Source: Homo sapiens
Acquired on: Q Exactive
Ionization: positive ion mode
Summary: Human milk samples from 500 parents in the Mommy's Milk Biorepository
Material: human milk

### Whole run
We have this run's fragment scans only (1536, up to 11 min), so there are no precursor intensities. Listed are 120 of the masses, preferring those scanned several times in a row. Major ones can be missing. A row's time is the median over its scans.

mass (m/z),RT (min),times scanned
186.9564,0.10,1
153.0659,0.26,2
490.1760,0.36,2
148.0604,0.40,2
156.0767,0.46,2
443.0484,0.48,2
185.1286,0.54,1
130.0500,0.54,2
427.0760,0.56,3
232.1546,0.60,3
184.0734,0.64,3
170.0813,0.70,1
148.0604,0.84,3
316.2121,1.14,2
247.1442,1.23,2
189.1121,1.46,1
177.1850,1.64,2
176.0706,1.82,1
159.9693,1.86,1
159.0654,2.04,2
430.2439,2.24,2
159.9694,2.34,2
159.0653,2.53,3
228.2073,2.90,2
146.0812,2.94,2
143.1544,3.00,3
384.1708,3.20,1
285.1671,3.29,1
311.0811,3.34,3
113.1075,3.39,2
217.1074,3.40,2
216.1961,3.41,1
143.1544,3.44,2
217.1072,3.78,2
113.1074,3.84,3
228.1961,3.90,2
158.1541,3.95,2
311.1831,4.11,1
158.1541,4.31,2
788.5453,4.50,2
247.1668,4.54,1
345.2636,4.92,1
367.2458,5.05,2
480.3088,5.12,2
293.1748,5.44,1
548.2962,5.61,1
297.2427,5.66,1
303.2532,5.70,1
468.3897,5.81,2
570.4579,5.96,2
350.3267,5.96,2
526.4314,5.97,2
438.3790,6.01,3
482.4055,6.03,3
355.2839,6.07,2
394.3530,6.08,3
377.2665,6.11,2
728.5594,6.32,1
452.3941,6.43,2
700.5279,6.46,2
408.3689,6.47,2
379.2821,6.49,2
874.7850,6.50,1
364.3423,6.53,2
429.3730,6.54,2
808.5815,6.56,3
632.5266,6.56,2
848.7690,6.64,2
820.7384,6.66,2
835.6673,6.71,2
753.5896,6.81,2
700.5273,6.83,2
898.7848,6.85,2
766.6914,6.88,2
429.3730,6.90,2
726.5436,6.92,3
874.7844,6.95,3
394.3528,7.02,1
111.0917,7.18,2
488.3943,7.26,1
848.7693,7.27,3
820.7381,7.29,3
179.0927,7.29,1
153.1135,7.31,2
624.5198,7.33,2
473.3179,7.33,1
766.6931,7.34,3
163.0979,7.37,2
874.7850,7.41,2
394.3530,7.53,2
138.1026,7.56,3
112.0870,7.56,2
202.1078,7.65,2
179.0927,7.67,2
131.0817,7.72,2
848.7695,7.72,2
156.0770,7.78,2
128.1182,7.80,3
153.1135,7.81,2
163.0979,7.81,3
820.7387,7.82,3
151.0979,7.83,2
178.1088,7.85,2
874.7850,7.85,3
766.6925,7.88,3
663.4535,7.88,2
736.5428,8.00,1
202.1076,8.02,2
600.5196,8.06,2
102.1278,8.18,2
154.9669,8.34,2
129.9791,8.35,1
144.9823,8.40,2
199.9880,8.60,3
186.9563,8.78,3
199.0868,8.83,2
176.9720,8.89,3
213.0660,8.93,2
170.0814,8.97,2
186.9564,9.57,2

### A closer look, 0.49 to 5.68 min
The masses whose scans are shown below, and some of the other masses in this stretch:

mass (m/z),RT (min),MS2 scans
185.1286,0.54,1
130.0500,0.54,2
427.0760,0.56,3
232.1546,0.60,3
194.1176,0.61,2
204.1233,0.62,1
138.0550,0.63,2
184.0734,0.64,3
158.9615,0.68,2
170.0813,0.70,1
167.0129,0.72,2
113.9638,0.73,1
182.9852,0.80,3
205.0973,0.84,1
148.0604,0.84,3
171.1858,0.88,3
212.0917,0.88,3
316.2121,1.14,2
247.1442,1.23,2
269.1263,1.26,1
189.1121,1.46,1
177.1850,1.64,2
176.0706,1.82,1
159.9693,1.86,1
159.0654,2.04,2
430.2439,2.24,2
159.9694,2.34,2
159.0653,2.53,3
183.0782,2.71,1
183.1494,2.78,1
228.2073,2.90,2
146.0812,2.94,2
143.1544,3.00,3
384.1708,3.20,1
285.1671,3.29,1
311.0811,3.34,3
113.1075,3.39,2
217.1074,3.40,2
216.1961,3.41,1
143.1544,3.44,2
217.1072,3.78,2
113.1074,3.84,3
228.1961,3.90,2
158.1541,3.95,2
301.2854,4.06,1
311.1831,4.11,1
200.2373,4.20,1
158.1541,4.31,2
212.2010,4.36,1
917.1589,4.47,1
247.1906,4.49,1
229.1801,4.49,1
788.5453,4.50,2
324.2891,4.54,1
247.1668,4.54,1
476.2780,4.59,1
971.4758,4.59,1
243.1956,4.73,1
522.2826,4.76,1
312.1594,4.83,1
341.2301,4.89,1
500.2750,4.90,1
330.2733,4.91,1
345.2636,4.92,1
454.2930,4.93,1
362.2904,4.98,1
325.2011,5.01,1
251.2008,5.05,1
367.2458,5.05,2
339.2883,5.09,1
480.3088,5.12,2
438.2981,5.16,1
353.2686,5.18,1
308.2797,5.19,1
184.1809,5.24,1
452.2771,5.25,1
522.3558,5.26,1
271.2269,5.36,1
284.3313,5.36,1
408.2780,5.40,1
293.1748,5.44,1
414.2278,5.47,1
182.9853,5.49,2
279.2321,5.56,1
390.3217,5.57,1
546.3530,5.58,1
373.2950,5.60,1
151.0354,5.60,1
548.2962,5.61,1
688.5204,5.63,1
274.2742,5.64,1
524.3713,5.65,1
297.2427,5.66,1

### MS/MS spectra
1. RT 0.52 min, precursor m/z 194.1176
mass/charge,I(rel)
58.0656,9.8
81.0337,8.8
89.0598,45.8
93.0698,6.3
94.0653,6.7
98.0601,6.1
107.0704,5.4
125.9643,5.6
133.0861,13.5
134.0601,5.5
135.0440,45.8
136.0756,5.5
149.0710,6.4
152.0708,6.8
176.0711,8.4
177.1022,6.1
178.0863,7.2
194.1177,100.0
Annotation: C11H16NO2+; most likely C11H15NO2 as [M+H]+. No structure assigned. (p = 0.78).
Peaks:
  194.1177 C11H16NO2+ (precursor)
  178.0863 C10H12NO2+ (loss of CH4)
  152.0708 C8H10NO2+ (loss of C3H6)
  136.0756 C8H10NO+ (loss of C3H6O)
  135.0440 C8H7O2+ (loss of C3H9N)
  134.0601 C8H8NO+ (loss of C3H8O)
  98.0601 C5H8NO+ (loss of C6H8O)
  94.0653 C6H8N+
  93.0698 C7H9+
  81.0337 C5H5O+
  58.0656 C3H8N+

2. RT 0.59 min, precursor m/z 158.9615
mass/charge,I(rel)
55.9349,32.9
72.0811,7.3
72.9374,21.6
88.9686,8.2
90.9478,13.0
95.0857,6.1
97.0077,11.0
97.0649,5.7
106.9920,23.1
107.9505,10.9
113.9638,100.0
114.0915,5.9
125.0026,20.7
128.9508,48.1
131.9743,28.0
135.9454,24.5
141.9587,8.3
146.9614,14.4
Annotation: Likely salt cluster ion. (p = 0.80)

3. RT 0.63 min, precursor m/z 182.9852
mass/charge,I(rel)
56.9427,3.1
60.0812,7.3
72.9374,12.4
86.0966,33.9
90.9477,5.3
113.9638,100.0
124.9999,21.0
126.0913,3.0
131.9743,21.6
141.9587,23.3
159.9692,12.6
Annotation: Likely inorganic or metal-containing ion. (p = 0.80)

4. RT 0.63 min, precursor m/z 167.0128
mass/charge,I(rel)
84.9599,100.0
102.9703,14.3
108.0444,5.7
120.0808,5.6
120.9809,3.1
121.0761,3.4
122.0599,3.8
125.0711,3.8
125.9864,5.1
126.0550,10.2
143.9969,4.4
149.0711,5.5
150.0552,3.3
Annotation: Likely calcium adduct ion: CaC5H7N2O2+. (p = 0.65)

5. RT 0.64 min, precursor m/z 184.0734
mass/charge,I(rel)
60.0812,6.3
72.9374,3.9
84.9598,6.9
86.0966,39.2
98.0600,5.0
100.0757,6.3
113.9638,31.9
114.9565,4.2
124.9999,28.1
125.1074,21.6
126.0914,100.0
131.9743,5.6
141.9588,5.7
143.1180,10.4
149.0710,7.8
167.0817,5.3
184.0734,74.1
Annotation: Ion formula C5H15NO4P+; adduct and structure open. Some main peaks are unassigned, so the spectrum may be mixed.

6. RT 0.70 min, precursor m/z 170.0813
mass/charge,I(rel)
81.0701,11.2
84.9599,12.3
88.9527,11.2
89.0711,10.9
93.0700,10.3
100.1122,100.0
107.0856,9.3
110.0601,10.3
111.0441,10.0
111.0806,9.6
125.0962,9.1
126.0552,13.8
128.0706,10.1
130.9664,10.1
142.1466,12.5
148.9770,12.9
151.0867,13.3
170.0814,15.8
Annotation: Best ion formula, uncertain: C8H12NO3+. Some main peaks are unassigned, so the spectrum may be mixed.

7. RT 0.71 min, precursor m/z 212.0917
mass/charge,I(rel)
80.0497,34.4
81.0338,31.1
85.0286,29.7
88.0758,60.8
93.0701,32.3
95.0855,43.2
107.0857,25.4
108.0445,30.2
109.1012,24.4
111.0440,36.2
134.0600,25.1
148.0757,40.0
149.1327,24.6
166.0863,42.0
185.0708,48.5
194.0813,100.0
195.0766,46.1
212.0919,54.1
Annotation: Precursor loses H2O to 194.0813, CH2O2 to 166.0863, CH2O2 + H2O to 148.0757, C5H8O4 to 80.0497. By mass alone: 166.0863 C9H12NO2+, 111.0440 C6H7O2+, 109.1012 C8H13+, 108.0445 C6H6NO+, 107.0857 C8H11+, 95.0855 C7H11+, 93.0701 C7H9+, 88.0758 C4H10NO+, 85.0286 C4H5O2+, 81.0338 C5H5O+, 80.0497 C5H6N+. No formula scored well. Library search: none.

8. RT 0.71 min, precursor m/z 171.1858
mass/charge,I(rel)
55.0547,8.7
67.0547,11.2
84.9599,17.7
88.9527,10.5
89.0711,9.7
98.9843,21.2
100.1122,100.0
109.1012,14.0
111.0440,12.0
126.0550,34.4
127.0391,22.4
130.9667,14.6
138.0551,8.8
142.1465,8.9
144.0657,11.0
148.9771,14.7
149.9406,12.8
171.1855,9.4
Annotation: C10H23N2+; most likely C10H22N2 as [M+H]+. No structure assigned. Some main peaks are unassigned, so the spectrum may be mixed.

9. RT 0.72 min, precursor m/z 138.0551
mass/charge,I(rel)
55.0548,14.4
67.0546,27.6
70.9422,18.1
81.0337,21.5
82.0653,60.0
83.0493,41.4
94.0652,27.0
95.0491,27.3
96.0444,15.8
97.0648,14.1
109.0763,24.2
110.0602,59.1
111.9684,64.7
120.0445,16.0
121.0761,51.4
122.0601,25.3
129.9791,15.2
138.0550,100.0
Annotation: Ion formula C7H8NO2+; adduct and structure open. (p = 0.99).
Peaks:
  138.0550 C7H8NO2+ (precursor)
  120.0445 C7H6NO+ (loss of H2O)
  110.0602 C6H8NO+ (loss of CO)
  96.0444 C5H6NO+ (loss of C2H2O)
  95.0491 C6H7O+ (loss of HNCO)
  94.0652 C6H8N+ (loss of CO2)
  83.0493 C5H7O+ (loss of C2HNO)
  82.0653 C5H8N+ (loss of C2O2)
  81.0337 C5H5O+ (loss of C2H3NO)
  67.0546 C5H7+ (loss of C2HNO2)
  55.0548 C4H7+ (loss of C3HNO2)

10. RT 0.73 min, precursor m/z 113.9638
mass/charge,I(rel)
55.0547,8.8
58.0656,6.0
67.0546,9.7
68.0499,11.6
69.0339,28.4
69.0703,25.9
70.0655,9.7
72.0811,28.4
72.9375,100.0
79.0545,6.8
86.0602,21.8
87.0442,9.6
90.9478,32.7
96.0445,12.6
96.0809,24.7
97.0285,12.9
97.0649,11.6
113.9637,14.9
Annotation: Likely iron adduct ion: FeC2H4NO+. This scan alone may not settle the call. (p = 0.95)

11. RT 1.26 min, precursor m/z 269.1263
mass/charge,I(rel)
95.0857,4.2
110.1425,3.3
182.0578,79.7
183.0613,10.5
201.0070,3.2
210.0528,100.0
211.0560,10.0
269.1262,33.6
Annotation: [M+Na]+ of C14H18N2O2, probably Hypaphorine, C[N+](C)(C)C(Cc1c[nH]c2ccccc12)C(=O)O. (p = 0.81).
Structure candidates, most likely first:
  0.81 Hypaphorine, C[N+](C)(C)C(Cc1c[nH]c2ccccc12)C(=O)O as [M+Na]+
  0.07 3-(1H-indol-3-yl)-2-(propylamino)propanoic acid, CCCNC(Cc1c[nH]c2ccccc12)C(=O)O as [M+Na]+
  0.12 not listed
Peaks:
  269.1262 C14H18N2NaO2+ (precursor)
  210.0528 C11H9NNaO2+ (loss of C3H9N)
  182.0578 C10H9NNaO+ (loss of C4H9NO)
  95.0857 C7H11+

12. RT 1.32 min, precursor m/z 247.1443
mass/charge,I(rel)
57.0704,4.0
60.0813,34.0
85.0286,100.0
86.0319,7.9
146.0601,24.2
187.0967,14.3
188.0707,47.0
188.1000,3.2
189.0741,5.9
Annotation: Elutes with scan 11, and the two masses fit one molecule, C14H18N2O2, as [M+Na]+ there and [M+H]+ here. That would make the ion C14H19N2O2+.
Peaks:
  188.0707 C11H10NO2+ (loss of C3H9N)
  146.0601 C9H8NO+
  85.0286 C4H5O2+
  60.0813 C3H10N+

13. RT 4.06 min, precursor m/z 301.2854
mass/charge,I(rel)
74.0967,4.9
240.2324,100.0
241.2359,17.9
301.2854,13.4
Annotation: Ion formula C17H37N2O2+; adduct and structure open. (p = 1.00).
Structure candidates for C17H36N2O2 [M+H]+, most likely first:
  0.24 lauramidopropyl dimethylamine oxide, CCCCCCCCCCCC(=O)NCCC[N+](C)(C)[O-]
  0.76 not listed
Peaks:
  301.2854 C17H37N2O2+ (precursor)
  240.2324 C15H30NO+ (loss of C2H7NO)
  74.0967 C4H12N+

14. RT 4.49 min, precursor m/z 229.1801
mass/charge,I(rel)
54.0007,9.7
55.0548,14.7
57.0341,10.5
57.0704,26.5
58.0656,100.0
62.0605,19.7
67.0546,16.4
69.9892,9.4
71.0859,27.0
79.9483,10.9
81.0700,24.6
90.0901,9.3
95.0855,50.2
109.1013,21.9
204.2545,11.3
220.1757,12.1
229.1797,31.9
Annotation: Best ion formula, uncertain: C13H25O3+. (p = 0.70).
Peaks:
  229.1797 C13H25O3+ (precursor)
  109.1013 C8H13+
  95.0855 C7H11+
  81.0700 C6H9+
  71.0859 C5H11+
  67.0546 C5H7+
  57.0704 C4H9+
  57.0341 C3H5O+
  55.0548 C4H7+

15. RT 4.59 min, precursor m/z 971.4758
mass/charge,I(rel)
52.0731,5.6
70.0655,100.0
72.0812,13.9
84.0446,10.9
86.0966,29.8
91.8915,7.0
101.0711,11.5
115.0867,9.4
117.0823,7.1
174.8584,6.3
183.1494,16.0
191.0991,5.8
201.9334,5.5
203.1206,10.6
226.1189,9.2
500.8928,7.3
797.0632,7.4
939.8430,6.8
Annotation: By mass alone: 115.0867 C5H11N2O+, 101.0711 C4H9N2O+, 86.0966 C5H12N+, 84.0446 C4H6NO+, 72.0812 C4H10N+, 70.0655 C4H8N+. No formula scored well. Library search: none.

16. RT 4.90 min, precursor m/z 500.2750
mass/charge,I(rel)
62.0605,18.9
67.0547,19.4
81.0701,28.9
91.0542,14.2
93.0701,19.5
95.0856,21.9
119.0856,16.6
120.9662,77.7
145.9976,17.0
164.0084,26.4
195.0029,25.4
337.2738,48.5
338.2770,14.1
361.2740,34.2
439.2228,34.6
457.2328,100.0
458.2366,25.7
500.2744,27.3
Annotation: Likely the lipid LPE 18:2 (C23H44NO7P, [M+Na]+). This scan alone may not settle the call. (p = 0.85).
Peaks:
  500.2744 C23H44NNaO7P+ (precursor)
  457.2328 C21H39NaO7P+ (loss of C2H5N)
  439.2228 C21H37NaO6P+ (loss of C2H7NO)
  337.2738 C21H37O3+
  195.0029 C3H9NaO6P+
  164.0084 C2H8NNaO4P+
  145.9976 C2H6NNaO3P+
  119.0856 C9H11+
  95.0856 C7H11+
  93.0701 C7H9+
  91.0542 C7H7+
  81.0701 C6H9+
  67.0547 C5H7+
  62.0605 C2H8NO+

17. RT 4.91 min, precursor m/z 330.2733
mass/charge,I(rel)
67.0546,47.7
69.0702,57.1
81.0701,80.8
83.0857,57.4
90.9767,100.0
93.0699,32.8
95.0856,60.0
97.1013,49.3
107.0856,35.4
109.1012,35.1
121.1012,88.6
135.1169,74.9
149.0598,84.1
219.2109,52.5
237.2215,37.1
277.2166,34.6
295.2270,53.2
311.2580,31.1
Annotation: Best ion formula, uncertain: C19H37O4+. The selected precursor is its M+1 isotope peak. (p = 0.60)

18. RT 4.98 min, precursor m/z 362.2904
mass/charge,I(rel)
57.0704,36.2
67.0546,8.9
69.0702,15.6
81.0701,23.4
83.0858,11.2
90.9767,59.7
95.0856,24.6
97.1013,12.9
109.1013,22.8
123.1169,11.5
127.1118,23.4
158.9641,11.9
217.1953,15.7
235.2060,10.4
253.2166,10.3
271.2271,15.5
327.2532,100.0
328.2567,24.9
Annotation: C19H40NO5+; most likely C19H36O5 as [M+NH4]+. No structure assigned. (p = 0.92).
Peaks:
  327.2532 C19H35O4+ (loss of H2O + NH3)
  271.2271 C16H31O3+ (loss of C3H9NO2)
  253.2166 C16H29O2+
  235.2060 C16H27O+
  217.1953 C16H25+
  127.1118 C8H15O+
  123.1169 C9H15+
  109.1013 C8H13+
  97.1013 C7H13+
  95.0856 C7H11+
  83.0858 C6H11+
  81.0701 C6H9+
  69.0702 C5H9+
  67.0546 C5H7+
  57.0704 C4H9+

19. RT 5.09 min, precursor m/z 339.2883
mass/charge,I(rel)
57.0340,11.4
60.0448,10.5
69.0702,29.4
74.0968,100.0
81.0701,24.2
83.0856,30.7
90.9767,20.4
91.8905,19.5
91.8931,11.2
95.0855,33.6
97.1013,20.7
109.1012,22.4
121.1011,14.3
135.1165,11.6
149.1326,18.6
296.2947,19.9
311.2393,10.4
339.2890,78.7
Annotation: Best ion formula, uncertain: C21H39O3+. (p = 0.50).
Peaks:
  339.2890 C21H39O3+ (precursor)
  149.1326 C11H17+
  135.1165 C10H15+
  121.1011 C9H13+
  109.1012 C8H13+
  97.1013 C7H13+
  95.0855 C7H11+
  83.0856 C6H11+
  81.0701 C6H9+
  69.0702 C5H9+
  57.0340 C3H5O+

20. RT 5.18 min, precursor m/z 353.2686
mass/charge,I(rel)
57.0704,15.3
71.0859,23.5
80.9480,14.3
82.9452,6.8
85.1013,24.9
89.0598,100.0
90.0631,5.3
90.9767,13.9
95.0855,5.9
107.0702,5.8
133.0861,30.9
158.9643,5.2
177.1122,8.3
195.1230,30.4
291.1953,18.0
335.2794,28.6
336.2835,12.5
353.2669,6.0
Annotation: C21H37O4+; most likely C21H36O4 as [M+H]+. No structure assigned. (p = 0.92).
Peaks:
  353.2669 C21H37O4+ (precursor)
  291.1953 C18H27O3+
  107.0702 C4H11O3+
  95.0855 C7H11+
  85.1013 C6H13+
  71.0859 C5H11+
  57.0704 C4H9+

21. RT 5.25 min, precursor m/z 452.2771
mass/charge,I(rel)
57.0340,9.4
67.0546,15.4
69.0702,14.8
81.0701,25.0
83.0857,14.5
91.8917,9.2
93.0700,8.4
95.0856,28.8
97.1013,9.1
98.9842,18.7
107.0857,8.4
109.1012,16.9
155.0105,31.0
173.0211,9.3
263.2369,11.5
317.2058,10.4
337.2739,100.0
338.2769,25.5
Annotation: Ion formula C21H43NO7P+; adduct and structure open. (p = 0.98). Likely class: Glycerophospholipids.
Peaks:
  263.2369 C18H31O+
  173.0211 C3H10O6P+
  155.0105 C3H8O5P+
  109.1012 C8H13+
  107.0857 C8H11+
  98.9842 H4O4P+
  97.1013 C7H13+
  95.0856 C7H11+
  93.0700 C7H9+
  83.0857 C6H11+
  81.0701 C6H9+
  69.0702 C5H9+
  67.0546 C5H7+
  57.0340 C3H5O+

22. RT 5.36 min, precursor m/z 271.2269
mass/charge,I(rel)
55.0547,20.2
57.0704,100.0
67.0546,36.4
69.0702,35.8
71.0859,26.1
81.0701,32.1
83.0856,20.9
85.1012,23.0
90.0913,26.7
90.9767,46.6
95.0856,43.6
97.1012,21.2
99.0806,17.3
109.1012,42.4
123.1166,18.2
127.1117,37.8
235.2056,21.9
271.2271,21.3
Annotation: Ion formula C16H31O3+; adduct and structure open. This scan alone may not settle the call. (p = 0.97).
Structure candidates for C16H30O3 [M+H]+, most likely first:
  0.22 9-Oxohexadecanoic acid, CCCCCCCC(=O)CCCCCCCC(=O)O
  0.05 10-keto palmitic acid, CCCCCCC(=O)CCCCCCCCC(=O)O
  0.73 not listed
Peaks:
  271.2271 C16H31O3+ (precursor)
  235.2056 C16H27O+ (loss of 2 H2O)
  127.1117 C8H15O+
  123.1166 C9H15+
  109.1012 C8H13+
  99.0806 C6H11O+
  97.1012 C7H13+
  95.0856 C7H11+
  85.1012 C6H13+
  83.0856 C6H11+
  81.0701 C6H9+
  71.0859 C5H11+
  69.0702 C5H9+
  67.0546 C5H7+
  57.0704 C4H9+
  55.0547 C4H7+

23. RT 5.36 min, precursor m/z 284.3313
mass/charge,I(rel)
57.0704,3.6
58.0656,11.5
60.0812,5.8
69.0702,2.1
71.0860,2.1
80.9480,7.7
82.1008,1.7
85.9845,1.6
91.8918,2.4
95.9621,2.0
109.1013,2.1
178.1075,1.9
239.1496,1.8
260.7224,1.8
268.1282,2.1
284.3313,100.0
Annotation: Ion formula C19H42N+; adduct and structure open. (p = 0.99).
Peaks:
  284.3313 C19H42N+ (precursor)
  71.0860 C5H11+
  69.0702 C5H9+
  60.0812 C3H10N+
  58.0656 C3H8N+
  57.0704 C4H9+

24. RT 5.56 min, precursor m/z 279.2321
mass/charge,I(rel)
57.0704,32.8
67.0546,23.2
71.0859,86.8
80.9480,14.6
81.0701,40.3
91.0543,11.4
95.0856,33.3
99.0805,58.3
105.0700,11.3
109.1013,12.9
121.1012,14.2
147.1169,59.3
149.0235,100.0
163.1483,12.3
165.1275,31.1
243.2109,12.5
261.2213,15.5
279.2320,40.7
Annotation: Ion formula C18H31O2+; adduct and structure open. May be an in-source fragment. (p = 1.00).
Peaks:
  279.2320 C18H31O2+ (precursor)
  261.2213 C18H29O+ (loss of H2O)
  243.2109 C18H27+ (loss of 2 H2O)
  165.1275 C11H17O+
  163.1483 C12H19+
  147.1169 C11H15+
  121.1012 C9H13+
  109.1013 C8H13+
  105.0700 C8H9+
  99.0805 C6H11O+
  95.0856 C7H11+
  91.0543 C7H7+
  81.0701 C6H9+
  71.0859 C5H11+
  67.0546 C5H7+
  57.0704 C4H9+

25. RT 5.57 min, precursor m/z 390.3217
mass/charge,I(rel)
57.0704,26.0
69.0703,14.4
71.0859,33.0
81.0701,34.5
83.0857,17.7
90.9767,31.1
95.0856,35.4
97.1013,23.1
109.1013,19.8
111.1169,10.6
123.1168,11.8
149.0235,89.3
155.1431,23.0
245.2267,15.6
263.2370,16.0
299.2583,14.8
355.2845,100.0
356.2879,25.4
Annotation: C21H44NO5+; most likely C21H40O5 as [M+NH4]+. No structure assigned. (p = 0.97).
Peaks:
  355.2845 C21H39O4+ (loss of H2O + NH3)
  299.2583 C18H35O3+ (loss of C3H9NO2)
  263.2370 C18H31O+
  245.2267 C18H29+
  155.1431 C10H19O+
  123.1168 C9H15+
  111.1169 C8H15+
  109.1013 C8H13+
  97.1013 C7H13+
  95.0856 C7H11+
  83.0857 C6H11+
  81.0701 C6H9+
  71.0859 C5H11+
  69.0703 C5H9+
  57.0704 C4H9+

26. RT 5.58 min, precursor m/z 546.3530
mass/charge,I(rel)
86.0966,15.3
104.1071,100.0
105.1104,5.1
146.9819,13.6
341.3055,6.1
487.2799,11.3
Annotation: C26H54NNaO7P+; most likely C26H54NO7P as [M+Na]+. No structure assigned. (p = 0.98). Likely class: Glycerophospholipids.
Peaks:
  487.2799 C23H45NaO7P+ (loss of C3H9N)
  341.3055 C21H41O3+
  146.9819 C2H5NaO4P+
  104.1071 C5H14NO+
  86.0966 C5H12N+

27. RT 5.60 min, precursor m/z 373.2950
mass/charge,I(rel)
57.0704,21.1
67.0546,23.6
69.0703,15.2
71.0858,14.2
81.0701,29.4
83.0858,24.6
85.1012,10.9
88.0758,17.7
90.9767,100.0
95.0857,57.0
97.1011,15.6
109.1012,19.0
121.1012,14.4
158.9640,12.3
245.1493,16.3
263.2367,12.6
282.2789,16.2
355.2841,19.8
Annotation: Appears at about the same time as scan 25, and together they fit one molecule, C21H40O5, as [M+NH4]+ there and [M+H]+ here. The ion is then C21H41O5+.
Peaks:
  355.2841 C21H39O4+ (loss of H2O)
  263.2367 C18H31O+
  121.1012 C9H13+
  109.1012 C8H13+
  97.1011 C7H13+
  95.0857 C7H11+
  85.1012 C6H13+
  83.0858 C6H11+
  81.0701 C6H9+
  71.0858 C5H11+
  69.0703 C5H9+
  67.0546 C5H7+
  57.0704 C4H9+

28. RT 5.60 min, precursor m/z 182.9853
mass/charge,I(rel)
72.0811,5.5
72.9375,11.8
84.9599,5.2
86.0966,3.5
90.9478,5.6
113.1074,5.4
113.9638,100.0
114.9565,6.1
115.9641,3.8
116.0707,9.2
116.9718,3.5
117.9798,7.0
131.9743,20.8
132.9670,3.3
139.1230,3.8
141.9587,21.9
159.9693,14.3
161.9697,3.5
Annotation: Likely inorganic or metal-containing ion. (p = 0.80)

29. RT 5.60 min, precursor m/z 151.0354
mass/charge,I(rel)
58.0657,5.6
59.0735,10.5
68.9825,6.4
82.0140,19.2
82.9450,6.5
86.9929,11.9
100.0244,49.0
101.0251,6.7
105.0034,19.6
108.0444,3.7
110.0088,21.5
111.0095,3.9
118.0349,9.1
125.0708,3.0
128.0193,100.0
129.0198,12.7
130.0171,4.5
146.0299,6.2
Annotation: Likely magnesium adduct ion: MgC5H7N2O2+. This scan alone may not settle the call. (p = 0.77)

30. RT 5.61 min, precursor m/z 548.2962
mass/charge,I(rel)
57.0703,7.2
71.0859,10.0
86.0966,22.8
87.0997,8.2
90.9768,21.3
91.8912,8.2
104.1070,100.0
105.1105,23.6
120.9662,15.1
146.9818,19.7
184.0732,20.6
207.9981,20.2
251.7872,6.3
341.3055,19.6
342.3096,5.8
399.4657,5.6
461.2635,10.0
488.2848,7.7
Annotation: Tentatively the lipid LPS 18:0 (C24H48NO9P, [M+Na]+). (p = 0.52).
Peaks:
  461.2635 C21H43NaO7P+ (loss of C3H5NO2)
  341.3055 C21H41O3+
  207.9981 C3H8NNaO6P+
  146.9818 C2H5NaO4P+
  104.1070 C5H14NO+
  86.0966 C5H12N+
  71.0859 C5H11+
  57.0703 C4H9+

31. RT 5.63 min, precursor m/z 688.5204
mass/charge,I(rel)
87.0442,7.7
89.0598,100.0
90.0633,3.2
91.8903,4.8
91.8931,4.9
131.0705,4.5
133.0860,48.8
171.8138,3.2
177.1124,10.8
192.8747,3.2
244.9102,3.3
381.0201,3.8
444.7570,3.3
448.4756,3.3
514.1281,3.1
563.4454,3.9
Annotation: C34H74NO12+; most likely C34H70O12 as [M+NH4]+. No structure assigned. (p = 0.78). Likely class: Organooxygen compounds. This scan alone may not settle the call.
Structure candidates for C34H70O12 [M+NH4]+, most likely first:
  0.36 CCCCCCCCCCCCOCCOCCOCCOCCOCCOCCOCCOCCOCCOCCOCCO
  0.64 not listed
Peaks:
  177.1124 C8H17O4+
  133.0860 C6H13O3+
  131.0705 C6H11O3+
  89.0598 C4H9O2+
  87.0442 C4H7O2+

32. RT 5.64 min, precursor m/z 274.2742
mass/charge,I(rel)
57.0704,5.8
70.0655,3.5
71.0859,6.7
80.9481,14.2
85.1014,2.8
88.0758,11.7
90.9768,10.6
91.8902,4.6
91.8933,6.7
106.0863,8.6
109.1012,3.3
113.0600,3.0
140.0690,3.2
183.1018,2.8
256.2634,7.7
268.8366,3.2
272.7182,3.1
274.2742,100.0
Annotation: Ion formula C16H36NO2+; adduct and structure open.

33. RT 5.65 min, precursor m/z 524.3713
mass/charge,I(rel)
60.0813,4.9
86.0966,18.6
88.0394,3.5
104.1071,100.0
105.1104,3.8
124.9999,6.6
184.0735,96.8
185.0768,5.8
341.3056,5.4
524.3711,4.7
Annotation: Comes out with scan 26, and the two masses fit one molecule, C26H54NO7P, as [M+Na]+ there and [M+H]+ here. LPC 18:0, C26H54NO7P, [M+H]+; lysophosphatidylcholine by its class-specific fragments.
Peaks:
  524.3711 C26H55NO7P+ (precursor)
  341.3056 C21H41O3+
  184.0735 C5H15NO4P+
  124.9999 C2H6O4P+
  104.1071 C5H14NO+
  86.0966 C5H12N+
  60.0813 C3H10N+

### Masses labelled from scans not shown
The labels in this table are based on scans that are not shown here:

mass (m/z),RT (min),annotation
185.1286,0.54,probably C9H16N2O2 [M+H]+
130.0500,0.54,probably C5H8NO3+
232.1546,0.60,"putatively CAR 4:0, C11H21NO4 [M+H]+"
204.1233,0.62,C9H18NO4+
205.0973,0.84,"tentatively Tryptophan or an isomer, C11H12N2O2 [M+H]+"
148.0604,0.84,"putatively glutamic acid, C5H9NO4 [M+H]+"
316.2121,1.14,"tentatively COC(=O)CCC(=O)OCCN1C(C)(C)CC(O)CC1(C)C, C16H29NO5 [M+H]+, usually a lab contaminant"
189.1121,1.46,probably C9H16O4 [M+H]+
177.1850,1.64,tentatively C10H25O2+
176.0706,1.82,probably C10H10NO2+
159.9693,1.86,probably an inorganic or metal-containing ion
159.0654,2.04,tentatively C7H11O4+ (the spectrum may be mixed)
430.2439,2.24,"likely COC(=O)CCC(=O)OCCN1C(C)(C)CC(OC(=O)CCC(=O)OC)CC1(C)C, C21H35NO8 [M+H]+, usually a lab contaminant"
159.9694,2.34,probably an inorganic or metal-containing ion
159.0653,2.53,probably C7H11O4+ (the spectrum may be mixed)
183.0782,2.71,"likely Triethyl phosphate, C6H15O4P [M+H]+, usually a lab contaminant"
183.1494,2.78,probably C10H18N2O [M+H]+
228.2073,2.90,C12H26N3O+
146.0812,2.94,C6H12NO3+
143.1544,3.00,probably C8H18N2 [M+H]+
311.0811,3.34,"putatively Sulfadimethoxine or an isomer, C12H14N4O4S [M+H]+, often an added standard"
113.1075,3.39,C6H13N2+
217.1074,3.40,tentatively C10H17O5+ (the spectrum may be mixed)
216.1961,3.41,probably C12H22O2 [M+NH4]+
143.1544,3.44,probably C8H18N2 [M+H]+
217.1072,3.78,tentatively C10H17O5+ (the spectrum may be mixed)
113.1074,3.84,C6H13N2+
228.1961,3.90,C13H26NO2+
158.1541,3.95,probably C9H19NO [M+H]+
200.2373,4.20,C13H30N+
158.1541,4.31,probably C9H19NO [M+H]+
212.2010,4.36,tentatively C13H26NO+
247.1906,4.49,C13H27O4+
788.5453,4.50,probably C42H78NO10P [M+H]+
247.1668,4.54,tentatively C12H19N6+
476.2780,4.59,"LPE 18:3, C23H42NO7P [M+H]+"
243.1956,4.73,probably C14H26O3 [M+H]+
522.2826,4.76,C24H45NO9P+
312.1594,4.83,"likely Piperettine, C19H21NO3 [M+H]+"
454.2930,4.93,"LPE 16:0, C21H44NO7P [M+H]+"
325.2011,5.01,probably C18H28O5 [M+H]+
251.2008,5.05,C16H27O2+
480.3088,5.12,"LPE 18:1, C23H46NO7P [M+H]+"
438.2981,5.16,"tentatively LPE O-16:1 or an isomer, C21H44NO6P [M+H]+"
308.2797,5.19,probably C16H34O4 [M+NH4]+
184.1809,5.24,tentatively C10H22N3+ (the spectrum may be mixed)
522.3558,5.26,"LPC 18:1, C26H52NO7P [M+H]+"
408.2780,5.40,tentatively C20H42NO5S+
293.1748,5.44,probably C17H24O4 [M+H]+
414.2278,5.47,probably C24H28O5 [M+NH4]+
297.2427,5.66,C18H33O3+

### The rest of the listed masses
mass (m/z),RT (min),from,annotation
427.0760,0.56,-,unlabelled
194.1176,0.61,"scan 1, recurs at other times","probably C11H15NO2 [M+H]+ (perhaps background, or a peak's tail)"
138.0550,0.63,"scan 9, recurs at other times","C7H8NO2+ (perhaps background, or a peak's tail)"
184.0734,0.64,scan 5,probably C5H15NO4P+ (the spectrum may be mixed)
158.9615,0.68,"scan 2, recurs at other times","probably a salt cluster ion (perhaps background, or a peak's tail)"
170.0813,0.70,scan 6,tentatively C8H12NO3+ (the spectrum may be mixed)
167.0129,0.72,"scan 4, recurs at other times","probably a calcium adduct ion (perhaps background, or a peak's tail)"
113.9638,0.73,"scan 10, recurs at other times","probably an iron adduct ion (perhaps background, or a peak's tail)"
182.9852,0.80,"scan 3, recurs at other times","probably an inorganic or metal-containing ion (perhaps background, or a peak's tail)"
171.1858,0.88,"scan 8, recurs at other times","probably C10H22N2 [M+H]+ (the spectrum may be mixed) (perhaps background, or a peak's tail)"
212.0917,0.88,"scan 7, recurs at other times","unlabelled (perhaps background, or a peak's tail)"
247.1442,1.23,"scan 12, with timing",probably [M+H]+ of the molecule that gives 269.1263 (likely Hypaphorine)
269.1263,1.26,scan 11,"likely Hypaphorine, C14H18N2O2 [M+Na]+"
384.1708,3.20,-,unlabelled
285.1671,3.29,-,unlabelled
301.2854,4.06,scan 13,C17H37N2O2+
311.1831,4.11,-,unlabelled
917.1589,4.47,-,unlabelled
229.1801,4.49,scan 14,tentatively C13H25O3+
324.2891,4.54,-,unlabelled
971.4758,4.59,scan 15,unlabelled
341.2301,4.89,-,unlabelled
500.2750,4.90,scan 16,"likely LPE 18:2, C23H44NO7P [M+Na]+"
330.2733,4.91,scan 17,perhaps an isotope peak of C19H37O4+
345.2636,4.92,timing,probably [M+H]+ of the molecule that gives 362.2904 (C19H36O5)
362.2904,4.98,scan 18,probably C19H36O5 [M+NH4]+
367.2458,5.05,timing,probably [M+Na]+ of the molecule that gives 362.2904 (C19H36O5)
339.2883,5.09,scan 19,tentatively C21H39O3+
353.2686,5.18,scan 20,probably C21H36O4 [M+H]+
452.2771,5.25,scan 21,C21H43NO7P+
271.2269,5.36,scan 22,probably C16H31O3+
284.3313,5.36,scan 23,C19H42N+
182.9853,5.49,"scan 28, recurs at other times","probably an inorganic or metal-containing ion (perhaps background, or a peak's tail)"
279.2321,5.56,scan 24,C18H31O2+
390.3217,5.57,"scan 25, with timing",probably [M+NH4]+ of the molecule that gives 373.2950 (C21H40O5)
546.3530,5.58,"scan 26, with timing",probably [M+Na]+ of the molecule that gives 524.3713 (LPC 18:0)
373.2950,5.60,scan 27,probably C21H40O5 [M+H]+
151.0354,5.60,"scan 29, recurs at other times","probably a magnesium adduct ion (perhaps background, or a peak's tail)"
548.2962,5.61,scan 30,"tentatively LPS 18:0, C24H48NO9P [M+Na]+"
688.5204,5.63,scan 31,probably C34H70O12 [M+NH4]+
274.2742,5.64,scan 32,probably C16H36NO2+
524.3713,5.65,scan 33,"LPC 18:0, C26H54NO7P [M+H]+"

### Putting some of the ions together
- At 1.26 min, 2 masses probably come from one molecule, likely Hypaphorine (C14H18N2O2): 269.1263 [M+Na]+ and 247.1442 [M+H]+.
- At 4.98 min, 3 masses probably come from one molecule, C19H36O5: 362.2904 [M+NH4]+, 345.2636 [M+H]+ and 367.2458 [M+Na]+.
- At 5.60 min, 2 masses probably come from one molecule, C21H40O5: 373.2950 [M+H]+ and 390.3217 [M+NH4]+.
- At 5.65 min, 2 masses probably come from one molecule, LPC 18:0 (C26H54NO7P): 524.3713 [M+H]+ and 546.3530 [M+Na]+.